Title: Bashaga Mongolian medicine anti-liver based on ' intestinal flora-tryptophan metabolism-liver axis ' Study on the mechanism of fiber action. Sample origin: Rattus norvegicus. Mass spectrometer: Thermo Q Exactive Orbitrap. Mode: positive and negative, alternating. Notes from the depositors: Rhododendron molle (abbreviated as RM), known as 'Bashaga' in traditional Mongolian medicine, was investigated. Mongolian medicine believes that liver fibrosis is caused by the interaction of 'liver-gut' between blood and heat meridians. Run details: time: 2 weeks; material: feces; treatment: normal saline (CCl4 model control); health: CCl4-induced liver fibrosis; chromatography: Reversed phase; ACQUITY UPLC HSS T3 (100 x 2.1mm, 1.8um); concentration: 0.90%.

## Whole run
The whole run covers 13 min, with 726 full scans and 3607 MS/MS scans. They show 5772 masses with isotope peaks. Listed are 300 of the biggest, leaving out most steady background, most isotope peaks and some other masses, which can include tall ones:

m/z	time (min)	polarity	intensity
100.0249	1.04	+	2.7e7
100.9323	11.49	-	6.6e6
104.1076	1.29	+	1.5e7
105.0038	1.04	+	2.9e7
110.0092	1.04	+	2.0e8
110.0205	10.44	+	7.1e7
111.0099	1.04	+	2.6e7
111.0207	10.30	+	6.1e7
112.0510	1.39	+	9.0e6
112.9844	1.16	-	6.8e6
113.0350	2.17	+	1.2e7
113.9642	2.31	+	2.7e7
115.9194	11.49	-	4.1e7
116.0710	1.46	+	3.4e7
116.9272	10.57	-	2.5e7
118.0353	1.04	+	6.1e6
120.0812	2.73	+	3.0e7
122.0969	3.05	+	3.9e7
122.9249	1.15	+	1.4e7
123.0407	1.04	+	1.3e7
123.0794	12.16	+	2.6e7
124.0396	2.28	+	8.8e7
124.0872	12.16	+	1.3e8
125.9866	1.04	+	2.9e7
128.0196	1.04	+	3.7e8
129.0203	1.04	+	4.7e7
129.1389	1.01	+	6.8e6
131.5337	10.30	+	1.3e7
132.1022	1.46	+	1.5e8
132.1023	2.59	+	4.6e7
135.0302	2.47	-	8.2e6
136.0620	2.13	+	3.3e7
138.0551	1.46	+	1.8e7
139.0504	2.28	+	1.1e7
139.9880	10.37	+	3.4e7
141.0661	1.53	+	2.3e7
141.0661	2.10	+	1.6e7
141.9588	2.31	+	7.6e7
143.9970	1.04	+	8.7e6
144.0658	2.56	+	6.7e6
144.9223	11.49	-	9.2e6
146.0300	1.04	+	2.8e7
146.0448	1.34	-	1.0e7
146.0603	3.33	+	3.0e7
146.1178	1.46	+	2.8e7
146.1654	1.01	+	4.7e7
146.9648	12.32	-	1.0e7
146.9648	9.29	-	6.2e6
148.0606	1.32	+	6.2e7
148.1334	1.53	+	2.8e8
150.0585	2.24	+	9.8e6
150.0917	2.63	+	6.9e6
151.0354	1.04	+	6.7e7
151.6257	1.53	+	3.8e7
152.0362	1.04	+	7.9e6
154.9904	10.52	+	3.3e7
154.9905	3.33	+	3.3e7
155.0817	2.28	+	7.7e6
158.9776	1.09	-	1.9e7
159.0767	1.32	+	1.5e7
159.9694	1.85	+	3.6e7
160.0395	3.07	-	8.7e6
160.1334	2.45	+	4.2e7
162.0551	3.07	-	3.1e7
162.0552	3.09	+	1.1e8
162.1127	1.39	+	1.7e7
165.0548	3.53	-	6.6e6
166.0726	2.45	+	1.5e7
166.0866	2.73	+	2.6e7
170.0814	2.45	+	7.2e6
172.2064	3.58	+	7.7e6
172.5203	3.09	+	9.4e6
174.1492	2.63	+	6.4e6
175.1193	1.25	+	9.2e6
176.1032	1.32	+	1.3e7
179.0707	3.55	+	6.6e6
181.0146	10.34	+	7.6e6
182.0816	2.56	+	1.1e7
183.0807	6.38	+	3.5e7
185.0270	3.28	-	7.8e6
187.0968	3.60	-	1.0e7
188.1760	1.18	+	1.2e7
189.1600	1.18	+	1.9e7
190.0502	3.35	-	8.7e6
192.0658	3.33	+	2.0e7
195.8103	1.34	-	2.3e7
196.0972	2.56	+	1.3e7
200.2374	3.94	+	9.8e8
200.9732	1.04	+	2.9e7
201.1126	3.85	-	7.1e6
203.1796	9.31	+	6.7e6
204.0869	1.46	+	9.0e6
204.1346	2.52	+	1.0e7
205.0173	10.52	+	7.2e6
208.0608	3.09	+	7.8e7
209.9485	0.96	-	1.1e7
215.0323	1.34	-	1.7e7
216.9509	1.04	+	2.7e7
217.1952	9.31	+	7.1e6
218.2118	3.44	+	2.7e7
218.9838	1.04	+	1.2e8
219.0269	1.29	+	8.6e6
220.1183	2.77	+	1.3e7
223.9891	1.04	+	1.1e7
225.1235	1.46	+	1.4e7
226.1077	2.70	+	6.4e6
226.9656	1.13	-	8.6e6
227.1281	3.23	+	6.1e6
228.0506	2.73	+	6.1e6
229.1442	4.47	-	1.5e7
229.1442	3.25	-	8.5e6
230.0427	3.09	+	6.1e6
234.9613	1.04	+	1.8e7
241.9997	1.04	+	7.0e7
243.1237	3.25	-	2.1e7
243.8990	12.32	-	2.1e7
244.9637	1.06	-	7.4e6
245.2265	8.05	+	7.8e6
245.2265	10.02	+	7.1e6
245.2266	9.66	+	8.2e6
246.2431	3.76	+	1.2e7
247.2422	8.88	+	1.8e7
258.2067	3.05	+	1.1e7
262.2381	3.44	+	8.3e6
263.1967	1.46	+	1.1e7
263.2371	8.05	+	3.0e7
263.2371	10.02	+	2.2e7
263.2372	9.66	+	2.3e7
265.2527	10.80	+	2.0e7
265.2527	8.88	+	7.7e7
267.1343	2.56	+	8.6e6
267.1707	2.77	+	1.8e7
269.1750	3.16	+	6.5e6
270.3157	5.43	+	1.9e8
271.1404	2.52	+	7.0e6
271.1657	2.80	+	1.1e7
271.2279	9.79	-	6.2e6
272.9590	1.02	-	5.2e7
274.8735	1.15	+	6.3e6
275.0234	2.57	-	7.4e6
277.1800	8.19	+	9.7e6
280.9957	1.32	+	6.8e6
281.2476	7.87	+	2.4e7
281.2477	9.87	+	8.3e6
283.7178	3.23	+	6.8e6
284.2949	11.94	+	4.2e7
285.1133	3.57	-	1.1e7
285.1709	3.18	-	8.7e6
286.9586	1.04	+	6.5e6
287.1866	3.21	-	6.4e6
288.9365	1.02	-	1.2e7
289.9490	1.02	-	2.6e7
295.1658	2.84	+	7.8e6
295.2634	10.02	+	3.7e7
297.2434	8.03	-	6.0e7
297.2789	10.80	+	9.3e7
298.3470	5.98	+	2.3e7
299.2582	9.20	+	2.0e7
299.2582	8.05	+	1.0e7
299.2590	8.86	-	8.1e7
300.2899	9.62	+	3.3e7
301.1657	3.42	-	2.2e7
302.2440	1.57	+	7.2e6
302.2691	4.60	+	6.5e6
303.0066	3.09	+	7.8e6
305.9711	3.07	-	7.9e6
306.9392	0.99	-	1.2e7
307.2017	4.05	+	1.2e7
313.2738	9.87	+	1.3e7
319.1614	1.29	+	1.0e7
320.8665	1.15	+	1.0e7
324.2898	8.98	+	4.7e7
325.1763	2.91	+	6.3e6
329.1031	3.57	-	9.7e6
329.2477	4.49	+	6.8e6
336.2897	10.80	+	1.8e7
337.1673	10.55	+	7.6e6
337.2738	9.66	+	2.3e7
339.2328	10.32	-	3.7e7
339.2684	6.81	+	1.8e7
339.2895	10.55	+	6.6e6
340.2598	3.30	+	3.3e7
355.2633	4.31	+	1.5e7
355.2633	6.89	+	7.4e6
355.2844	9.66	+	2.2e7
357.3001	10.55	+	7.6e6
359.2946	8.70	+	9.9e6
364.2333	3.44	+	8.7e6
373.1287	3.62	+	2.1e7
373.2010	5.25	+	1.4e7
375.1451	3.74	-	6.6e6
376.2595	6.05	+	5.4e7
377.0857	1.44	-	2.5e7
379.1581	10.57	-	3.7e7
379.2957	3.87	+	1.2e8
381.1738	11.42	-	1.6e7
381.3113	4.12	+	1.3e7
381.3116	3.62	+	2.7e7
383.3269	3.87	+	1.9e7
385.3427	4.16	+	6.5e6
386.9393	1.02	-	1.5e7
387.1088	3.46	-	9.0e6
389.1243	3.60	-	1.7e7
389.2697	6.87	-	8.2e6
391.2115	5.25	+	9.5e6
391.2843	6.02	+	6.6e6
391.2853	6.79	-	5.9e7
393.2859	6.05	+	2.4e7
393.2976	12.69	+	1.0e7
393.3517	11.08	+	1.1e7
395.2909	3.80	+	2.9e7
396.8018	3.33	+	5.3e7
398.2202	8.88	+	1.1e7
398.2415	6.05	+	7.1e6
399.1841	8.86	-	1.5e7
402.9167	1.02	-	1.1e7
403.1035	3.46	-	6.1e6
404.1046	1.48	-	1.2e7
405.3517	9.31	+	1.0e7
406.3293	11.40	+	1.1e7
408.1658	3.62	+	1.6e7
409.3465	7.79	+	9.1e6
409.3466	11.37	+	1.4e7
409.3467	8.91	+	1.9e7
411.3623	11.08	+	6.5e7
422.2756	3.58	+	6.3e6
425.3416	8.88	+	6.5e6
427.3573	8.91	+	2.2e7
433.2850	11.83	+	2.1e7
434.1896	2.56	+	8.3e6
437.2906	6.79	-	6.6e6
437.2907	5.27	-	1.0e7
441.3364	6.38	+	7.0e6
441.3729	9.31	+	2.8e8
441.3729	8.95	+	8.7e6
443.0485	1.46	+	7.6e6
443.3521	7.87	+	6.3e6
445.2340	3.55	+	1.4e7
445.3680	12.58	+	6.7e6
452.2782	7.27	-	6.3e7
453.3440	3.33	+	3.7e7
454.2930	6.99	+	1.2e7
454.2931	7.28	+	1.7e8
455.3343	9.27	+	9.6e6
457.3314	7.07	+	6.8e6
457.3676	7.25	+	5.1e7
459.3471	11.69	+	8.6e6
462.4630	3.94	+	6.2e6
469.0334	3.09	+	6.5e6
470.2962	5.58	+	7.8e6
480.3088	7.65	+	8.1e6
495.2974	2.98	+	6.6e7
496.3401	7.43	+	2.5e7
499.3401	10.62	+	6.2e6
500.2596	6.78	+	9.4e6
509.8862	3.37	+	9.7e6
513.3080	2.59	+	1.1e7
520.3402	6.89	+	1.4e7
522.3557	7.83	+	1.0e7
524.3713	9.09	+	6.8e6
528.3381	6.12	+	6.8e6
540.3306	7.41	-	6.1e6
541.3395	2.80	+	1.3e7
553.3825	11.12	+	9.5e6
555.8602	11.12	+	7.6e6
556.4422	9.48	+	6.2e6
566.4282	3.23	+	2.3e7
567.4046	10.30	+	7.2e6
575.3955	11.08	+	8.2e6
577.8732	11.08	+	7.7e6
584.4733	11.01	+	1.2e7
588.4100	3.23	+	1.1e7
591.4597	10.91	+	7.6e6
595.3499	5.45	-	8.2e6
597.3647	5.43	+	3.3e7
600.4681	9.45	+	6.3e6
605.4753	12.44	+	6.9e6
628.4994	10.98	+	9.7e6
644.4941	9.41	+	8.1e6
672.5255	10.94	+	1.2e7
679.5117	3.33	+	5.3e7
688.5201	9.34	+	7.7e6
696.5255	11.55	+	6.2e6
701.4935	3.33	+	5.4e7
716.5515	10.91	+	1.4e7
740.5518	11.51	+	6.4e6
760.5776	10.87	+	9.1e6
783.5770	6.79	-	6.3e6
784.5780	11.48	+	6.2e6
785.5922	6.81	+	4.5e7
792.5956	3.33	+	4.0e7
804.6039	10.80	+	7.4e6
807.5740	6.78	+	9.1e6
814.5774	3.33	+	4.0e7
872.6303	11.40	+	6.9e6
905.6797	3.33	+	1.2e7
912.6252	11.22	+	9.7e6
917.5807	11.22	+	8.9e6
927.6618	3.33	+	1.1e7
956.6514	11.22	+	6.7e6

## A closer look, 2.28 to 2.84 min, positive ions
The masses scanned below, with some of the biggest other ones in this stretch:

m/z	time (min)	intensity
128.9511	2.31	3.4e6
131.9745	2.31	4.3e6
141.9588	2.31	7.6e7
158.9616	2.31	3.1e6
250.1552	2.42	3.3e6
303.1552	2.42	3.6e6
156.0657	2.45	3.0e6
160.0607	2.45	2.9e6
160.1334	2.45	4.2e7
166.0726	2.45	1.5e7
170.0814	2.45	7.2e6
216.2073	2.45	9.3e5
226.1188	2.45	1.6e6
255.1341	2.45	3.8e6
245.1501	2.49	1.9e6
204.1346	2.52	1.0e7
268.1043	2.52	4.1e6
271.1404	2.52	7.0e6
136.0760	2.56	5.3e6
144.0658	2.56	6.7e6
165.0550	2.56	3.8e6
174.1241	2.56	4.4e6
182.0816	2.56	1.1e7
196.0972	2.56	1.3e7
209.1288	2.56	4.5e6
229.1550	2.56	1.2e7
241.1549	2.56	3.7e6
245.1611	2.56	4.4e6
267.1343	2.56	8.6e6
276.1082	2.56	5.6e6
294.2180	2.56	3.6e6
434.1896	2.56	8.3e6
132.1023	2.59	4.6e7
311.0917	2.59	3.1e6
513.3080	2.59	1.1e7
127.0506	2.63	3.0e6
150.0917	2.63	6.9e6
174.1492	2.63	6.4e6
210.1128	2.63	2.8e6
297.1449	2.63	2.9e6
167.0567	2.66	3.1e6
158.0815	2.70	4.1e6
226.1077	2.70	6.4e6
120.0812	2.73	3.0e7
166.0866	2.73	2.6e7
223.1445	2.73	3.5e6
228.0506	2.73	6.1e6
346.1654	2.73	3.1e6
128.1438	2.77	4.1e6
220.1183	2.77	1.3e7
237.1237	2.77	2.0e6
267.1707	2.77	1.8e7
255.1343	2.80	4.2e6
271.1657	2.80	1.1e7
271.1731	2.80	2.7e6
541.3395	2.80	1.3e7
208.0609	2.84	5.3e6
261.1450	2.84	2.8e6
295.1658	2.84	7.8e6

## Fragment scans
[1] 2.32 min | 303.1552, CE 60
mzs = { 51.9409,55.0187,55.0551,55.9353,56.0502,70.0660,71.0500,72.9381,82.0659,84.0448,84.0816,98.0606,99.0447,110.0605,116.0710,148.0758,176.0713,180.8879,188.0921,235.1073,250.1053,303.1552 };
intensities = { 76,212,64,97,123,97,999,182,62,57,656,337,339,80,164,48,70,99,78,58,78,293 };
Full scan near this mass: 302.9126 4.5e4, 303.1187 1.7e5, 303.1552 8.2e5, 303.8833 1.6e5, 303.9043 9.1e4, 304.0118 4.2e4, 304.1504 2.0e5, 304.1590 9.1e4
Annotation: Formula candidates: C13H23N2O6+, score 0.63. The first would be C13H22N2O6 as [M+H]+. Under C13H23N2O6+: assigned ions: 188.0921 C8H14NO4+, 176.0713 C10H10NO2+, 148.0758 C9H10NO+, 116.0710 C5H10NO2+, 110.0605 C6H8NO+, 99.0447 C5H7O2+, 98.0606 C5H8NO+, 84.0816 C5H10N+, 84.0448 C4H6NO+, 82.0659 C5H8N+, 71.0500 C4H7O+, 70.0660 C4H8N+, 56.0502 C3H6N+, 55.0551 C4H7+, 55.0187 C3H3O+.

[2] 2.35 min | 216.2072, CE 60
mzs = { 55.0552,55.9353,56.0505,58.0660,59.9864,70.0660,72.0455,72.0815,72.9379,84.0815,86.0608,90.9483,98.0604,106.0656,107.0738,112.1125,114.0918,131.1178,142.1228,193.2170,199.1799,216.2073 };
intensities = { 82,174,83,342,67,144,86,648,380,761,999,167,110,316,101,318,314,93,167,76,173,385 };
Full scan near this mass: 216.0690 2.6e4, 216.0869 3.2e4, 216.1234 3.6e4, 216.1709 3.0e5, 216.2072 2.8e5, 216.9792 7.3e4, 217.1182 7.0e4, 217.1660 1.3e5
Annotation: Ion C11H26N3O+, likely [M+H]+ of C11H25N3O; structure open. (p = 0.78) The spectrum may be mixed.
Peak formulas, by exact mass: 216.2073: precursor; 142.1228: C8H16NO+; 131.1178: C6H15N2O+; 114.0918: C6H12NO+; 112.1125: C7H14N+; 107.0738: C7H9N+•; 106.0656: C7H8N+; 98.0604: C5H8NO+; 86.0608: C4H8NO+; 84.0815: C5H10N+; 72.0815: C4H10N+; 72.0455: C3H6NO+; 70.0660: C4H8N+; 58.0660: C3H8N+; 56.0505: C3H6N+; 55.0552: C4H7+

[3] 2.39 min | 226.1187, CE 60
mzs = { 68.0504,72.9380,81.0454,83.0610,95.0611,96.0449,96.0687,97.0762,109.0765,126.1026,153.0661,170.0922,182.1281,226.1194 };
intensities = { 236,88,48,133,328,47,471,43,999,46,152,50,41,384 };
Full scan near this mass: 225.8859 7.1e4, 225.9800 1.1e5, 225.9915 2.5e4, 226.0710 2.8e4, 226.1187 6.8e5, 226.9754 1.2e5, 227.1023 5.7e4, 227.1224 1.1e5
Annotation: Ion C10H16N3O3+, likely [M+H]+ of C10H15N3O3; structure open. (p = 0.95). Class: Carboxylic acids and derivatives.
Possible structures for C10H15N3O3 [M+H]+ (probability): CCC(=O)NC(Cc1cncn1C)C(=O)O (in silico) 21%; other 79%
Peak formulas, by exact mass: 226.1194: precursor; 153.0661: C7H9N2O2+; 126.1026: C6H12N3+; 109.0765: C6H9N2+; 97.0762: C5H9N2+; 96.0449: C5H6NO+; 95.0611: C5H7N2+; 83.0610: C4H7N2+; 81.0454: C4H5N2+; 68.0504: C4H6N+

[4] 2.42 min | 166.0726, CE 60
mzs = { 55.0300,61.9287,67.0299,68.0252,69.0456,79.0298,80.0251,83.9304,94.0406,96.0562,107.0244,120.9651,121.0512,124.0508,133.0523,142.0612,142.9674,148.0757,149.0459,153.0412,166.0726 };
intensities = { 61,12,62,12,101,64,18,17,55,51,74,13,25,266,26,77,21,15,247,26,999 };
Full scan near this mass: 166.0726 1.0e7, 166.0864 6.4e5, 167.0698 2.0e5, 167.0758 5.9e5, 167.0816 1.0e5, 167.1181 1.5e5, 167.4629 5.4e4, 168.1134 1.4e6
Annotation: Ion C6H8N5O+, likely [M+H]+ of C6H7N5O; structure open. (p = 0.99). Class: Imidazopyrimidines.
Possible structures for C6H7N5O [M+H]+ (probability): 7-MeG, Cn1cnc2nc(N)nc(O)c21 24%; 9-Methylguanine, Cn1cnc2c(O)nc(N)nc21 5%; other 71%
Peak formulas, by exact mass: 166.0726: precursor; 149.0459: C6H5N4O+; 124.0508: C5H6N3O+; 121.0512: C5H5N4+; 107.0244: C5H3N2O+; 96.0562: C4H6N3+; 94.0406: C4H4N3+; 80.0251: C3H2N3+; 79.0298: C4H3N2+; 69.0456: C3H5N2+; 67.0299: C3H3N2+; 55.0300: C2H3N2+

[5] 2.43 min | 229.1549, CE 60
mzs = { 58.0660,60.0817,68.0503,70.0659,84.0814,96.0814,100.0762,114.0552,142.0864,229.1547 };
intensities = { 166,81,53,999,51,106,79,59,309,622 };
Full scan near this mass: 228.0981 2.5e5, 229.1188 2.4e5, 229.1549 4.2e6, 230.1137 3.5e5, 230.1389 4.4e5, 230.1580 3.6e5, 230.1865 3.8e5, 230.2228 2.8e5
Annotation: The ion is C11H21N2O3+. (p = 0.99). Class: Carboxylic acids and derivatives.
Peak formulas, by exact mass: 229.1547: precursor; 142.0864: C7H12NO2+; 114.0552: C5H8NO2+; 100.0762: C5H10NO+; 96.0814: C6H10N+; 84.0814: C5H10N+; 70.0659: C4H8N+; 68.0503: C4H6N+; 60.0817: C3H10N+; 58.0660: C3H8N+

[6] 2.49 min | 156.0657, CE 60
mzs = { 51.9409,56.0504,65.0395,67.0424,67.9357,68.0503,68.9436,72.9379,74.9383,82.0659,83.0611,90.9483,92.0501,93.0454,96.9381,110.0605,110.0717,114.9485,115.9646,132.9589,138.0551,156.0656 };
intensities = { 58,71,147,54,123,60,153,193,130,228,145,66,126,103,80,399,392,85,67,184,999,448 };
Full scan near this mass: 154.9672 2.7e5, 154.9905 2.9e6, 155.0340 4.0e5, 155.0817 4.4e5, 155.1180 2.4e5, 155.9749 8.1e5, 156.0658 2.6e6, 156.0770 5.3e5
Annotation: Ion C7H10NO3+, likely [M+H]+ of C7H9NO3; structure open. (p = 0.92).
Peak formulas, by exact mass: 156.0656: precursor; 138.0551: C7H8NO2+; 110.0605: C6H8NO+; 92.0501: C6H6N+; 82.0659: C5H8N+; 68.0503: C4H6N+; 65.0395: C5H5+; 56.0504: C3H6N+

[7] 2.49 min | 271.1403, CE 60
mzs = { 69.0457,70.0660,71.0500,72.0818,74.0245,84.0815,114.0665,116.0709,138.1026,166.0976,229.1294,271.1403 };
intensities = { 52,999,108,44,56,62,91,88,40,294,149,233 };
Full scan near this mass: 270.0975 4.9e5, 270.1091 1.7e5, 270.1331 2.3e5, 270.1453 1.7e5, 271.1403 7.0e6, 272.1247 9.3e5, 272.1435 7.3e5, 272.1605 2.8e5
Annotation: Ion C11H19N4O4+, likely [M+H]+ of C11H18N4O4; structure open. (p = 0.99).
Possible structures for C11H18N4O4 [M+H]+ (probability): CC(=O)NC(CCCN=C1NC(=O)C(C)N1)C(=O)O (in silico) 16%; other 84%
Peak formulas, by exact mass: 271.1403: precursor; 166.0976: C8H12N3O+; 138.1026: C7H12N3+; 116.0709: C5H10NO2+; 114.0665: C4H8N3O+; 84.0815: C5H10N+; 74.0245: C2H4NO2+; 72.0818: C4H10N+; 71.0500: C4H7O+; 70.0660: C4H8N+; 69.0457: C3H5N2+

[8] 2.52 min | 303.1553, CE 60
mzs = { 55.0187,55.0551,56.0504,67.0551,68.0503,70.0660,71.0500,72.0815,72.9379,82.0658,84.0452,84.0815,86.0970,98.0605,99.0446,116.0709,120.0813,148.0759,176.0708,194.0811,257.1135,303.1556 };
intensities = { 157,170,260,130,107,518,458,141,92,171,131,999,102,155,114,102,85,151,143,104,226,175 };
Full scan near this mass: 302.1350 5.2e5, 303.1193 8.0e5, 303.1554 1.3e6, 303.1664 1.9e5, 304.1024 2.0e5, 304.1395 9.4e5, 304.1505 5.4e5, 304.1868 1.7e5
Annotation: Mass differences fit C2H6O to 257.1135. Low-mass fragments fit 120.0813 C8H10N+, 116.0709 C5H10NO2+, 99.0446 C5H7O2+, 98.0605 C5H8NO+, 86.0970 C5H12N+, 84.0815 C5H10N+, 84.0452 C4H6NO+, 82.0658 C5H8N+, 72.0815 C4H10N+, 71.0500 C4H7O+, 70.0660 C4H8N+, 68.0503 C4H6N+. Formula candidates: C13H23N2O6+, score 0.44.

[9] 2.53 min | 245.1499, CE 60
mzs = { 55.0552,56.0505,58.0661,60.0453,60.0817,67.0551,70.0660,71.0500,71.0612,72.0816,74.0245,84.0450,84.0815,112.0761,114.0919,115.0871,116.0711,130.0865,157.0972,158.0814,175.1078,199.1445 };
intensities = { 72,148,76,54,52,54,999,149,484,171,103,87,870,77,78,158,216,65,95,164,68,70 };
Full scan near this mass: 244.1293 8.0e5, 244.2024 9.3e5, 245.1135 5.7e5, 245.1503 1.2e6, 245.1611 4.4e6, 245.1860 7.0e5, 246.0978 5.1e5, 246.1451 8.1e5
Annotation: Ion formula probably C11H21N2O4+. (p = 0.69) Class: Carboxylic acids and derivatives. The spectrum may be mixed.
Peak formulas, by exact mass: 199.1445: C10H19N2O2+; 175.1078: C7H15N2O3+; 158.0814: C7H12NO3+; 157.0972: C7H13N2O2+; 130.0865: C6H12NO2+; 116.0711: C5H10NO2+; 115.0871: C5H11N2O+; 114.0919: C6H12NO+; 112.0761: C6H10NO+; 84.0815: C5H10N+; 84.0450: C4H6NO+; 74.0245: C2H4NO2+; 72.0816: C4H10N+; 71.0612: C3H7N2+; 71.0500: C4H7O+; 70.0660: C4H8N+; 67.0551: C5H7+; 60.0817: C3H10N+; 60.0453: C2H6NO+; 58.0661: C3H8N+; 56.0505: C3H6N+; 55.0552: C4H7+

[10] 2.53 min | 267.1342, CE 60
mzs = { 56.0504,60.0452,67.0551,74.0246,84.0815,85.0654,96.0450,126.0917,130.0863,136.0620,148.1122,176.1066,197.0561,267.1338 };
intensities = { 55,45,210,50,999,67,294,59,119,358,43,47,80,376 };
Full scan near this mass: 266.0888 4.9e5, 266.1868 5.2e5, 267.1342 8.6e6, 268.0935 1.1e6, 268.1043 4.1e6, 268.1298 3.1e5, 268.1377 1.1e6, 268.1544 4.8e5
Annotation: The ion is C13H19N2O4+. (p = 0.96).
Possible structures for C13H18N2O4 [M+H]+ (probability): CC(=O)NC(CCCCn1ccc(=O)cc1)C(=O)O (in silico) 12%; CC(=O)NC(CCCC[n+]1cccc(O)c1)C(=O)[O-] (in silico) 3%; other 85%
Peak formulas, by exact mass: 267.1338: precursor; 197.0561: C8H9N2O4+; 148.1122: C10H14N+; 136.0620: C4H10NO4+; 130.0863: C6H12NO2+; 126.0917: C7H12NO+; 96.0450: C5H6NO+; 85.0654: C5H9O+; 84.0815: C5H10N+; 74.0246: C2H4NO2+; 67.0551: C5H7+; 60.0452: C2H6NO+; 56.0504: C3H6N+

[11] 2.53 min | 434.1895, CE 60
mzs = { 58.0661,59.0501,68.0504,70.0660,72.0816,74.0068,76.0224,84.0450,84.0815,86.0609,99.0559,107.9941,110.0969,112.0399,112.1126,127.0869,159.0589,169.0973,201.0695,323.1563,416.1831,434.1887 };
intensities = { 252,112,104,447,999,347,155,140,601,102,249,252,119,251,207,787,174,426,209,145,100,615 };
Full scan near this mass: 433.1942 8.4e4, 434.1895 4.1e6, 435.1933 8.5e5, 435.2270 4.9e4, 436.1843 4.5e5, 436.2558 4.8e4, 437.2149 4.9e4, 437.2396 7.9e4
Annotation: Ion formula probably C17H32N5O4S2+. (p = 0.64).
Peak formulas, by exact mass: 434.1887: precursor; 201.0695: C8H13N2O2S+; 169.0973: C8H13N2O2+; 159.0589: C6H11N2OS+; 127.0869: C6H11N2O+; 112.1126: C7H14N+; 112.0399: C5H6NO2+; 110.0969: C7H12N+; 107.9941: C2H6NS2+; 99.0559: C4H7N2O+; 86.0609: C4H8NO+; 84.0815: C5H10N+; 84.0450: C4H6NO+; 76.0224: C2H6NS+; 74.0068: C2H4NS+; 72.0816: C4H10N+; 70.0660: C4H8N+; 68.0504: C4H6N+; 59.0501: C3H7O+; 58.0661: C3H8N+

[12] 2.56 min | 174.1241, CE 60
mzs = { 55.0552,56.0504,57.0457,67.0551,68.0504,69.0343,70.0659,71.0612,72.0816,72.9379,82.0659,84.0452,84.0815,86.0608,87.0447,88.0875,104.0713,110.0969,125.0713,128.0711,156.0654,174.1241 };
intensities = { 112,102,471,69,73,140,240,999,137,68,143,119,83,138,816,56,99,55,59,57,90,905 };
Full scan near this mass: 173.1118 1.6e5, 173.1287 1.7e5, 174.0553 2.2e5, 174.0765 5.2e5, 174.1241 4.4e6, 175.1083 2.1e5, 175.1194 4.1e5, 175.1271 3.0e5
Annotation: Ion C7H16N3O2+, likely [M+H]+ of C7H15N3O2; structure open. (p = 0.88).
Possible structures for C7H15N3O2 [M+H]+ (probability): CN=C(NC)NCCCC(=O)O (in silico) 21%; other 79%
Peak formulas, by exact mass: 174.1241: precursor; 128.0711: C6H10NO2+; 125.0713: C6H9N2O+; 104.0713: C4H10NO2+; 88.0875: C3H10N3+; 87.0447: C4H7O2+; 86.0608: C4H8NO+; 84.0815: C5H10N+; 84.0452: C4H6NO+; 82.0659: C5H8N+; 72.0816: C4H10N+; 71.0612: C3H7N2+; 70.0659: C4H8N+; 69.0343: C4H5O+; 68.0504: C4H6N+; 67.0551: C5H7+; 57.0457: C2H5N2+; 56.0504: C3H6N+; 55.0552: C4H7+

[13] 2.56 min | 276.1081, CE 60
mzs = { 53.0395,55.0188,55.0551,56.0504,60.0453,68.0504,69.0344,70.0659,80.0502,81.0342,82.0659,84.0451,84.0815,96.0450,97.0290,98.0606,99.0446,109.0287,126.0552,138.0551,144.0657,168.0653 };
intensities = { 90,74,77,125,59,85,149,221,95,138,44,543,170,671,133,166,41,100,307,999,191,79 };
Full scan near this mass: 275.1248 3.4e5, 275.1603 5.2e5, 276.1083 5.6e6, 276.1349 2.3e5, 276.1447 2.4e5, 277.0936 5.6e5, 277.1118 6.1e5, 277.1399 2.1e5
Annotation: The ion is C11H18NO7+. (p = 1.00). Class: Organooxygen compounds.
Peak formulas, by exact mass: 144.0657: C6H10NO3+; 138.0551: C7H8NO2+; 126.0552: C6H8NO2+; 109.0287: C6H5O2+; 99.0446: C5H7O2+; 98.0606: C5H8NO+; 97.0290: C5H5O2+; 96.0450: C5H6NO+; 84.0815: C5H10N+; 84.0451: C4H6NO+; 82.0659: C5H8N+; 81.0342: C5H5O+; 80.0502: C5H6N+; 70.0659: C4H8N+; 69.0344: C4H5O+; 68.0504: C4H6N+; 60.0453: C2H6NO+; 56.0504: C3H6N+; 55.0551: C4H7+; 55.0188: C3H3O+; 53.0395: C4H5+

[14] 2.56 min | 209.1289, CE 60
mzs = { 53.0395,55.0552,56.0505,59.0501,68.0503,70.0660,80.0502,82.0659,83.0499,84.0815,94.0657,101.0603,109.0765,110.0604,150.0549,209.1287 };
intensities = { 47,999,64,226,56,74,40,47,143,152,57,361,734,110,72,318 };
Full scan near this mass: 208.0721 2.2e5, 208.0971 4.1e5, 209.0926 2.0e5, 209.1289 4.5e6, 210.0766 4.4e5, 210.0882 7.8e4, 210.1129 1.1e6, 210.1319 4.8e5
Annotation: Ion formula probably C11H17N2O2+. (p = 0.82).
Peak formulas, by exact mass: 209.1287: precursor; 150.0549: C8H8NO2+; 110.0604: C6H8NO+; 109.0765: C6H9N2+; 101.0603: C5H9O2+; 94.0657: C6H8N+; 84.0815: C5H10N+; 83.0499: C5H7O+; 82.0659: C5H8N+; 80.0502: C5H6N+; 70.0660: C4H8N+; 68.0503: C4H6N+; 59.0501: C3H7O+; 56.0505: C3H6N+; 55.0552: C4H7+; 53.0395: C4H5+

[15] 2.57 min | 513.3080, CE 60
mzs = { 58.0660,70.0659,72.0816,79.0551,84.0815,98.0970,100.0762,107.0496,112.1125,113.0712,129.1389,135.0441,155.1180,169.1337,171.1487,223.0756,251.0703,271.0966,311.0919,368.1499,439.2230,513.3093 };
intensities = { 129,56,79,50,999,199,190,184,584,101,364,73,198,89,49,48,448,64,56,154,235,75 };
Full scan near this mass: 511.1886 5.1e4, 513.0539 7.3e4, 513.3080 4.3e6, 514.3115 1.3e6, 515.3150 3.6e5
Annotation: Low-mass fragments fit 129.1389 C7H17N2+, 113.0712 C5H9N2O+, 112.1125 C7H14N+, 107.0496 C7H7O+, 100.0762 C5H10NO+, 98.0970 C6H12N+, 84.0815 C5H10N+, 72.0816 C4H10N+, 70.0659 C4H8N+.

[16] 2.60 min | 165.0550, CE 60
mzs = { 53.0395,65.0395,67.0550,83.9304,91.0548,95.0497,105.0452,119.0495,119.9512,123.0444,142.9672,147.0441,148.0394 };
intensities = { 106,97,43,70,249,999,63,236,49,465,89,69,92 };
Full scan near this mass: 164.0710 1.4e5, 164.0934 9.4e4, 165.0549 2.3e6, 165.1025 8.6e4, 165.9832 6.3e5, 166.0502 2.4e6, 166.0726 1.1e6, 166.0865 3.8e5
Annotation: The ion is C9H9O3+. (p = 1.00).
Peak formulas, by exact mass: 147.0441: C9H7O2+; 123.0444: C7H7O2+; 119.0495: C8H7O+; 95.0497: C6H7O+; 91.0548: C7H7+; 67.0550: C5H7+; 65.0395: C5H5+; 53.0395: C4H5+

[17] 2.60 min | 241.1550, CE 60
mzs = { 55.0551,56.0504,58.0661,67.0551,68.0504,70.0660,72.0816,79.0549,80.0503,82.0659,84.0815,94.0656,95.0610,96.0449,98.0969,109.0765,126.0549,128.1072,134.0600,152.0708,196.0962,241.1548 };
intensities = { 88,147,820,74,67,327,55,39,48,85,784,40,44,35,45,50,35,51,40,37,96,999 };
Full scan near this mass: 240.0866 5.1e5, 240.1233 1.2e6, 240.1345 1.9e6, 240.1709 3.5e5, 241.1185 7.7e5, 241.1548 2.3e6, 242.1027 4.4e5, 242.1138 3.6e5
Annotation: Ion formula probably C12H21N2O3+. (p = 0.74).
Possible structures (probability): N,N-dimethyl-prolyl-proline, C[N+]1(C)CCCC1C(=O)N1CCCC1C(=O)O as [M]+ 21%; CN1CCCC(C(=O)N2CCCC2C(=O)O)C1 as [M+H]+ 6%; other 73%
Peak formulas, by exact mass: 241.1548: precursor; 152.0708: C8H10NO2+; 128.1072: C7H14NO+; 126.0549: C6H8NO2+; 109.0765: C6H9N2+; 98.0969: C6H12N+; 96.0449: C5H6NO+; 95.0610: C5H7N2+; 94.0656: C6H8N+; 84.0815: C5H10N+; 82.0659: C5H8N+; 80.0503: C5H6N+; 79.0549: C6H7+; 72.0816: C4H10N+; 70.0660: C4H8N+; 68.0504: C4H6N+; 67.0551: C5H7+; 58.0661: C3H8N+; 56.0504: C3H6N+; 55.0551: C4H7+

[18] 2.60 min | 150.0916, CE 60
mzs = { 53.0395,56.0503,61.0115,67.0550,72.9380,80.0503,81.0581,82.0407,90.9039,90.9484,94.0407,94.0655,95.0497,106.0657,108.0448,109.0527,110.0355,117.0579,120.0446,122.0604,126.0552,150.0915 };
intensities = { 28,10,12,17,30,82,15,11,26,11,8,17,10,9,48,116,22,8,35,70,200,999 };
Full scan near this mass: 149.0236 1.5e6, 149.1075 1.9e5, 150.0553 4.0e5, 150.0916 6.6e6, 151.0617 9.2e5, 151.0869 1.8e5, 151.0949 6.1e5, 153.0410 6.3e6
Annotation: The ion is C9H12NO+. (p = 0.97).
Peak formulas, by exact mass: 150.0915: precursor; 122.0604: C7H8NO+; 120.0446: C7H6NO+; 109.0527: C6H7NO+•; 108.0448: C6H6NO+; 106.0657: C7H8N+; 95.0497: C6H7O+; 94.0655: C6H8N+; 80.0503: C5H6N+; 67.0550: C5H7+; 56.0503: C3H6N+; 53.0395: C4H5+

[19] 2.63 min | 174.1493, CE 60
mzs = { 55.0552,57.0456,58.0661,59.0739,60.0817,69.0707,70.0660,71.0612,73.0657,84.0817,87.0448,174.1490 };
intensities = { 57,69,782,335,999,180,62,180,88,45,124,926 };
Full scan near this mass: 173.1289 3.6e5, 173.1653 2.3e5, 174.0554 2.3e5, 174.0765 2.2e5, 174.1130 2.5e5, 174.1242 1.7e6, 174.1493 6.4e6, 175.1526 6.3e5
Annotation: Ion C9H20NO2+, likely [M+H]+ of C9H19NO2; structure open. (p = 0.71).
Possible structures for C9H19NO2 [M+H]+ (probability): 3-methyl-2-(trimethylammonio)pentanoate, CCC(C)C(C(=O)[O-])[N+](C)(C)C 17%; [(1S)-1-carboxy-3-methylbutyl]-trimethylazanium, CC(C)CC(C(=O)[O-])[N+](C)(C)C 11%; other 72%
Peak formulas, by exact mass: 174.1490: precursor; 87.0448: C4H7O2+; 84.0817: C5H10N+; 73.0657: C4H9O+; 70.0660: C4H8N+; 69.0707: C5H9+; 60.0817: C3H10N+; 58.0661: C3H8N+; 55.0552: C4H7+

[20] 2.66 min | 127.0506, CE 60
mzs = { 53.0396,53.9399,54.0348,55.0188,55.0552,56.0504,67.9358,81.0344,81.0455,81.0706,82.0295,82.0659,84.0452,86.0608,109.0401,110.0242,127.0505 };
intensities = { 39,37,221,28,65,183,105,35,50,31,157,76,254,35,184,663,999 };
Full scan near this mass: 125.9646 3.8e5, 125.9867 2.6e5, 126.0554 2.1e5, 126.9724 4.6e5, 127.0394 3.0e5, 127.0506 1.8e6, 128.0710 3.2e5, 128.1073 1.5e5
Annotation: [M+H]+ of C5H6N2O2, probably Thymine, Cc1cnc(O)nc1O. (p = 0.85). Class: Diazines.
Possible structures for C5H6N2O2 [M+H]+ (probability): Thymine, Cc1cnc(O)nc1O 85%; other 15%
Peak formulas, by exact mass: 127.0505: precursor; 110.0242: C5H4NO2+; 109.0401: C5H5N2O+; 84.0452: C4H6NO+; 82.0295: C4H4NO+; 81.0455: C4H5N2+; 56.0504: C3H6N+; 55.0552: C4H7+; 55.0188: C3H3O+; 54.0348: C3H4N+; 53.0396: C4H5+

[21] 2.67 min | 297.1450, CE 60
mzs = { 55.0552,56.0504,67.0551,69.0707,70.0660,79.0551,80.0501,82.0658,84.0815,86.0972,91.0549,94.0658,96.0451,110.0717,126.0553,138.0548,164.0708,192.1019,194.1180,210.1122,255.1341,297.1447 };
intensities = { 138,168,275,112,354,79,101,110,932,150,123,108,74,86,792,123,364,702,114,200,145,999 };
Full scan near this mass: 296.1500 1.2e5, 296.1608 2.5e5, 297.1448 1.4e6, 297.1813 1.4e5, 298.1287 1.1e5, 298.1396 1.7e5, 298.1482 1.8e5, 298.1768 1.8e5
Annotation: Ion formula probably C14H21N2O5+. (p = 0.69). Class: Carboxylic acids and derivatives.
Possible structures for C14H20N2O5 [M+H]+ (probability): CC(=O)NC(CCCCn1cc(O)c(=O)cc1C)C(=O)O (in silico) 9%; CC(=O)NC(CCCCn1ccc(=O)c(O)c1C)C(=O)O (in silico) 7%; other 84%
Peak formulas, by exact mass: 297.1447: precursor; 194.1180: C11H16NO2+; 192.1019: C11H14NO2+; 164.0708: C9H10NO2+; 138.0548: C7H8NO2+; 126.0553: C6H8NO2+; 96.0451: C5H6NO+; 94.0658: C6H8N+; 91.0549: C7H7+; 86.0972: C5H12N+; 84.0815: C5H10N+; 82.0658: C5H8N+; 80.0501: C5H6N+; 79.0551: C6H7+; 70.0660: C4H8N+; 69.0707: C5H9+; 67.0551: C5H7+; 56.0504: C3H6N+; 55.0552: C4H7+

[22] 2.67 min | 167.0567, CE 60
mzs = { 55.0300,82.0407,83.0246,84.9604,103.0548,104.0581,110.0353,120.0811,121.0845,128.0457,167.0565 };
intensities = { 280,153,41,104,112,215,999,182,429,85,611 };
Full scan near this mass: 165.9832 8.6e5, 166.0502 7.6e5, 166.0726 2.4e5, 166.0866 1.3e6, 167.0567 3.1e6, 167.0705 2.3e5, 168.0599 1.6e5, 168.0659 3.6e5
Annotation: [M+H]+ of C6H6N4O2, probably 1-Methylxanthine, Cn1c(=O)[nH]c2nc[nH]c2c1=O. (p = 0.71).
Possible structures for C6H6N4O2 [M+H]+ (probability): 1-Methylxanthine, Cn1c(=O)[nH]c2nc[nH]c2c1=O 71%; 3-imino-5-methylpyrrolo[3,4-c]pyrazole-4,6-diol, Cn1c(O)c2c(c1O)C(=N)N=N2 6%; other 23%
Peak formulas, by exact mass: 167.0565: precursor; 128.0457: C4H6N3O2+; 110.0353: C4H4N3O+; 83.0246: C3H3N2O+; 82.0407: C3H4N3+; 55.0300: C2H3N2+

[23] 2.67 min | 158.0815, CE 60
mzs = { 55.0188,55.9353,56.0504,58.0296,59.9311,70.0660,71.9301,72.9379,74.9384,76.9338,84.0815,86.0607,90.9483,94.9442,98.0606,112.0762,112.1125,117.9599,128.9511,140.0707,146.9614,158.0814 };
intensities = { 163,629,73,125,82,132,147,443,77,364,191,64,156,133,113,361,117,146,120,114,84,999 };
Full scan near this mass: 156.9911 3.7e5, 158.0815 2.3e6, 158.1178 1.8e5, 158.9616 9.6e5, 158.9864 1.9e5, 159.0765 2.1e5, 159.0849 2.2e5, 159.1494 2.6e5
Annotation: The ion is C7H12NO3+. A better scan would help confirm this. Much of the strong signal is not assigned to this ion.

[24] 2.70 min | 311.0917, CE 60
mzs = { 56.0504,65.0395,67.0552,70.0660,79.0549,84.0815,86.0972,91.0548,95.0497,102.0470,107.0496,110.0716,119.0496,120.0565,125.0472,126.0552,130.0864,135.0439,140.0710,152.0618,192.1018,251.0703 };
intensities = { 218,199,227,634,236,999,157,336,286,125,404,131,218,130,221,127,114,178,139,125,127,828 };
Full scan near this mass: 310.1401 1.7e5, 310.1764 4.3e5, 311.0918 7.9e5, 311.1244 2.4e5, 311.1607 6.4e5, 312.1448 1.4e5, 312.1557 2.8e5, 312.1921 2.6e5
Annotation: Low-mass fragments fit 140.0710 C7H10NO2+, 126.0552 C6H8NO2+, 120.0565 C6H6N3+, 110.0716 C5H8N3+, 107.0496 C7H7O+, 95.0497 C6H7O+, 91.0548 C7H7+, 86.0972 C5H12N+, 84.0815 C5H10N+, 79.0549 C6H7+, 70.0660 C4H8N+. The spectrum may be mixed.

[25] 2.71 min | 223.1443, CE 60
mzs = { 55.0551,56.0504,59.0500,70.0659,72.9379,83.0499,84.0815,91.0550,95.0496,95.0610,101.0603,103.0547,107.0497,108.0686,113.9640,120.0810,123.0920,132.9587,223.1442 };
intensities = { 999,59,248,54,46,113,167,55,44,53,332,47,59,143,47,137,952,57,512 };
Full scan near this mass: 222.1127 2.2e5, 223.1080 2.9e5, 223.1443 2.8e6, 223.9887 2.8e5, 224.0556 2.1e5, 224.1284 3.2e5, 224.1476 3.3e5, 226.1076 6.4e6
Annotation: Ion formula probably C12H19N2O2+. (p = 0.75).
Peak formulas, by exact mass: 223.1442: precursor; 123.0920: C7H11N2+; 120.0810: C8H10N+; 108.0686: C6H8N2+•; 107.0497: C7H7O+; 103.0547: C8H7+; 101.0603: C5H9O2+; 95.0610: C5H7N2+; 95.0496: C6H7O+; 91.0550: C7H7+; 84.0815: C5H10N+; 83.0499: C5H7O+; 70.0659: C4H8N+; 59.0500: C3H7O+; 56.0504: C3H6N+; 55.0551: C4H7+

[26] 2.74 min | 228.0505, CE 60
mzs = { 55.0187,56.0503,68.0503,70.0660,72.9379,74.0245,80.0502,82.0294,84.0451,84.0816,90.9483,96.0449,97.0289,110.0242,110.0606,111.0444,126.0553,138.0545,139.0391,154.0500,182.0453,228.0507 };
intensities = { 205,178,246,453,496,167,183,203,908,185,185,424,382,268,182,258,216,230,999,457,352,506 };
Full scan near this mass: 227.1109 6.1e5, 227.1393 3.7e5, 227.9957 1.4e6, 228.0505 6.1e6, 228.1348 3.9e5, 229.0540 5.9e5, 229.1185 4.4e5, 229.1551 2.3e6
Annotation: The ion is C9H10NO6+. (p = 0.99).
Peak formulas, by exact mass: 228.0507: precursor; 182.0453: C8H8NO4+; 154.0500: C7H8NO3+; 139.0391: C7H7O3+; 126.0553: C6H8NO2+; 111.0444: C6H7O2+; 110.0606: C6H8NO+; 110.0242: C5H4NO2+; 97.0289: C5H5O2+; 96.0449: C5H6NO+; 84.0451: C4H6NO+; 82.0294: C4H4NO+; 80.0502: C5H6N+; 74.0245: C2H4NO2+; 68.0503: C4H6N+; 56.0503: C3H6N+; 55.0187: C3H3O+

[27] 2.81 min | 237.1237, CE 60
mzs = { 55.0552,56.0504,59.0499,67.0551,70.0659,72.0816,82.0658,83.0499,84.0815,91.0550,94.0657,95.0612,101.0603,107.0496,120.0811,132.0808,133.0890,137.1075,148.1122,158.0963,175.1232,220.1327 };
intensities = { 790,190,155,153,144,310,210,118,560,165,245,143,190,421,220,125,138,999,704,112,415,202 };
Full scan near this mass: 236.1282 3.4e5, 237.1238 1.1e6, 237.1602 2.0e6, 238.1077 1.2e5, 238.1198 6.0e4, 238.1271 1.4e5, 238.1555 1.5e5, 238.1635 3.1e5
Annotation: The ion is C12H17N2O3+. This ion alone may not settle the call. (p = 0.96).
Peak formulas, by exact mass: 175.1232: C11H15N2+; 158.0963: C11H12N+; 148.1122: C10H14N+; 137.1075: C8H13N2+; 133.0890: C9H11N+•; 132.0808: C9H10N+; 120.0811: C8H10N+; 107.0496: C7H7O+; 101.0603: C5H9O2+; 95.0612: C5H7N2+; 94.0657: C6H8N+; 91.0550: C7H7+; 84.0815: C5H10N+; 83.0499: C5H7O+; 82.0658: C5H8N+; 72.0816: C4H10N+; 70.0659: C4H8N+; 67.0551: C5H7+; 59.0499: C3H7O+; 56.0504: C3H6N+; 55.0552: C4H7+

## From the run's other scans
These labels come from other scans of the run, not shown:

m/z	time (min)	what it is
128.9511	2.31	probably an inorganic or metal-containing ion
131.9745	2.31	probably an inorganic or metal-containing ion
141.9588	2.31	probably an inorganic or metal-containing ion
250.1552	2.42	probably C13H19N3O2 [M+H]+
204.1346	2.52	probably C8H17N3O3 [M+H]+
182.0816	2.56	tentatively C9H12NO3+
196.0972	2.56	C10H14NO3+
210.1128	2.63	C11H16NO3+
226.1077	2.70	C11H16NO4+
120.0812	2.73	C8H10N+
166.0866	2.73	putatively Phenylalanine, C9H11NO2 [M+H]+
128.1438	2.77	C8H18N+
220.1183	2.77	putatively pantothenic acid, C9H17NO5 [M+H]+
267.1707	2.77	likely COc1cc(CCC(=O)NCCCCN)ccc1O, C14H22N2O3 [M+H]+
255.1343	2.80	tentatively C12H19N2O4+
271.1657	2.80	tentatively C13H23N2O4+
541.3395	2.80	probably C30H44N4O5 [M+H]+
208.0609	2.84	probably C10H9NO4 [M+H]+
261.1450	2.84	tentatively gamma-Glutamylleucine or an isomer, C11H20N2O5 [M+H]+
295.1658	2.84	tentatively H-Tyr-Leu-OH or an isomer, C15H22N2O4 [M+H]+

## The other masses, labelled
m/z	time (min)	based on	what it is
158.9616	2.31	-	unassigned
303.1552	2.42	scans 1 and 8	unassigned
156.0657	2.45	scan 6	probably C7H9NO3 [M+H]+
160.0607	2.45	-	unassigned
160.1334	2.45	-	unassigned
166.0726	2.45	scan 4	probably C6H7N5O [M+H]+
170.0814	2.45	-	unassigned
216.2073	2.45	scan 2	probably C11H25N3O [M+H]+ (the spectrum may be mixed)
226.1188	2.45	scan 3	probably C10H15N3O3 [M+H]+
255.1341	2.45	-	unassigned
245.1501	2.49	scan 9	tentatively C11H21N2O4+ (the spectrum may be mixed)
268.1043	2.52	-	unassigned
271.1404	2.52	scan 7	probably C11H18N4O4 [M+H]+
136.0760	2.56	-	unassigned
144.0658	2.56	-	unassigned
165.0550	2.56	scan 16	C9H9O3+
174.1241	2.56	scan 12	probably C7H15N3O2 [M+H]+
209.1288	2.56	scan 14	tentatively C11H17N2O2+
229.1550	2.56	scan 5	C11H21N2O3+
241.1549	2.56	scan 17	tentatively C12H21N2O3+
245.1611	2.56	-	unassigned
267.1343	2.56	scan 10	C13H19N2O4+
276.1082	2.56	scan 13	C11H18NO7+
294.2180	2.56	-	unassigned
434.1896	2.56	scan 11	tentatively C17H32N5O4S2+
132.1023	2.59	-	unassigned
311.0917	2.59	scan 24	unassigned
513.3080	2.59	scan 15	unassigned
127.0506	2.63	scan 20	likely Thymine, C5H6N2O2 [M+H]+
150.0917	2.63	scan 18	C9H12NO+
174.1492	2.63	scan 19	probably C9H19NO2 [M+H]+
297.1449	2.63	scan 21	tentatively C14H21N2O5+
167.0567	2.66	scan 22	likely 1-Methylxanthine, C6H6N4O2 [M+H]+
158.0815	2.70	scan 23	probably C7H12NO3+ (the spectrum may be mixed)
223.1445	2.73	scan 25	tentatively C12H19N2O2+
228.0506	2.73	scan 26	C9H10NO6+
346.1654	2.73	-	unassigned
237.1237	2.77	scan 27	probably C12H17N2O3+
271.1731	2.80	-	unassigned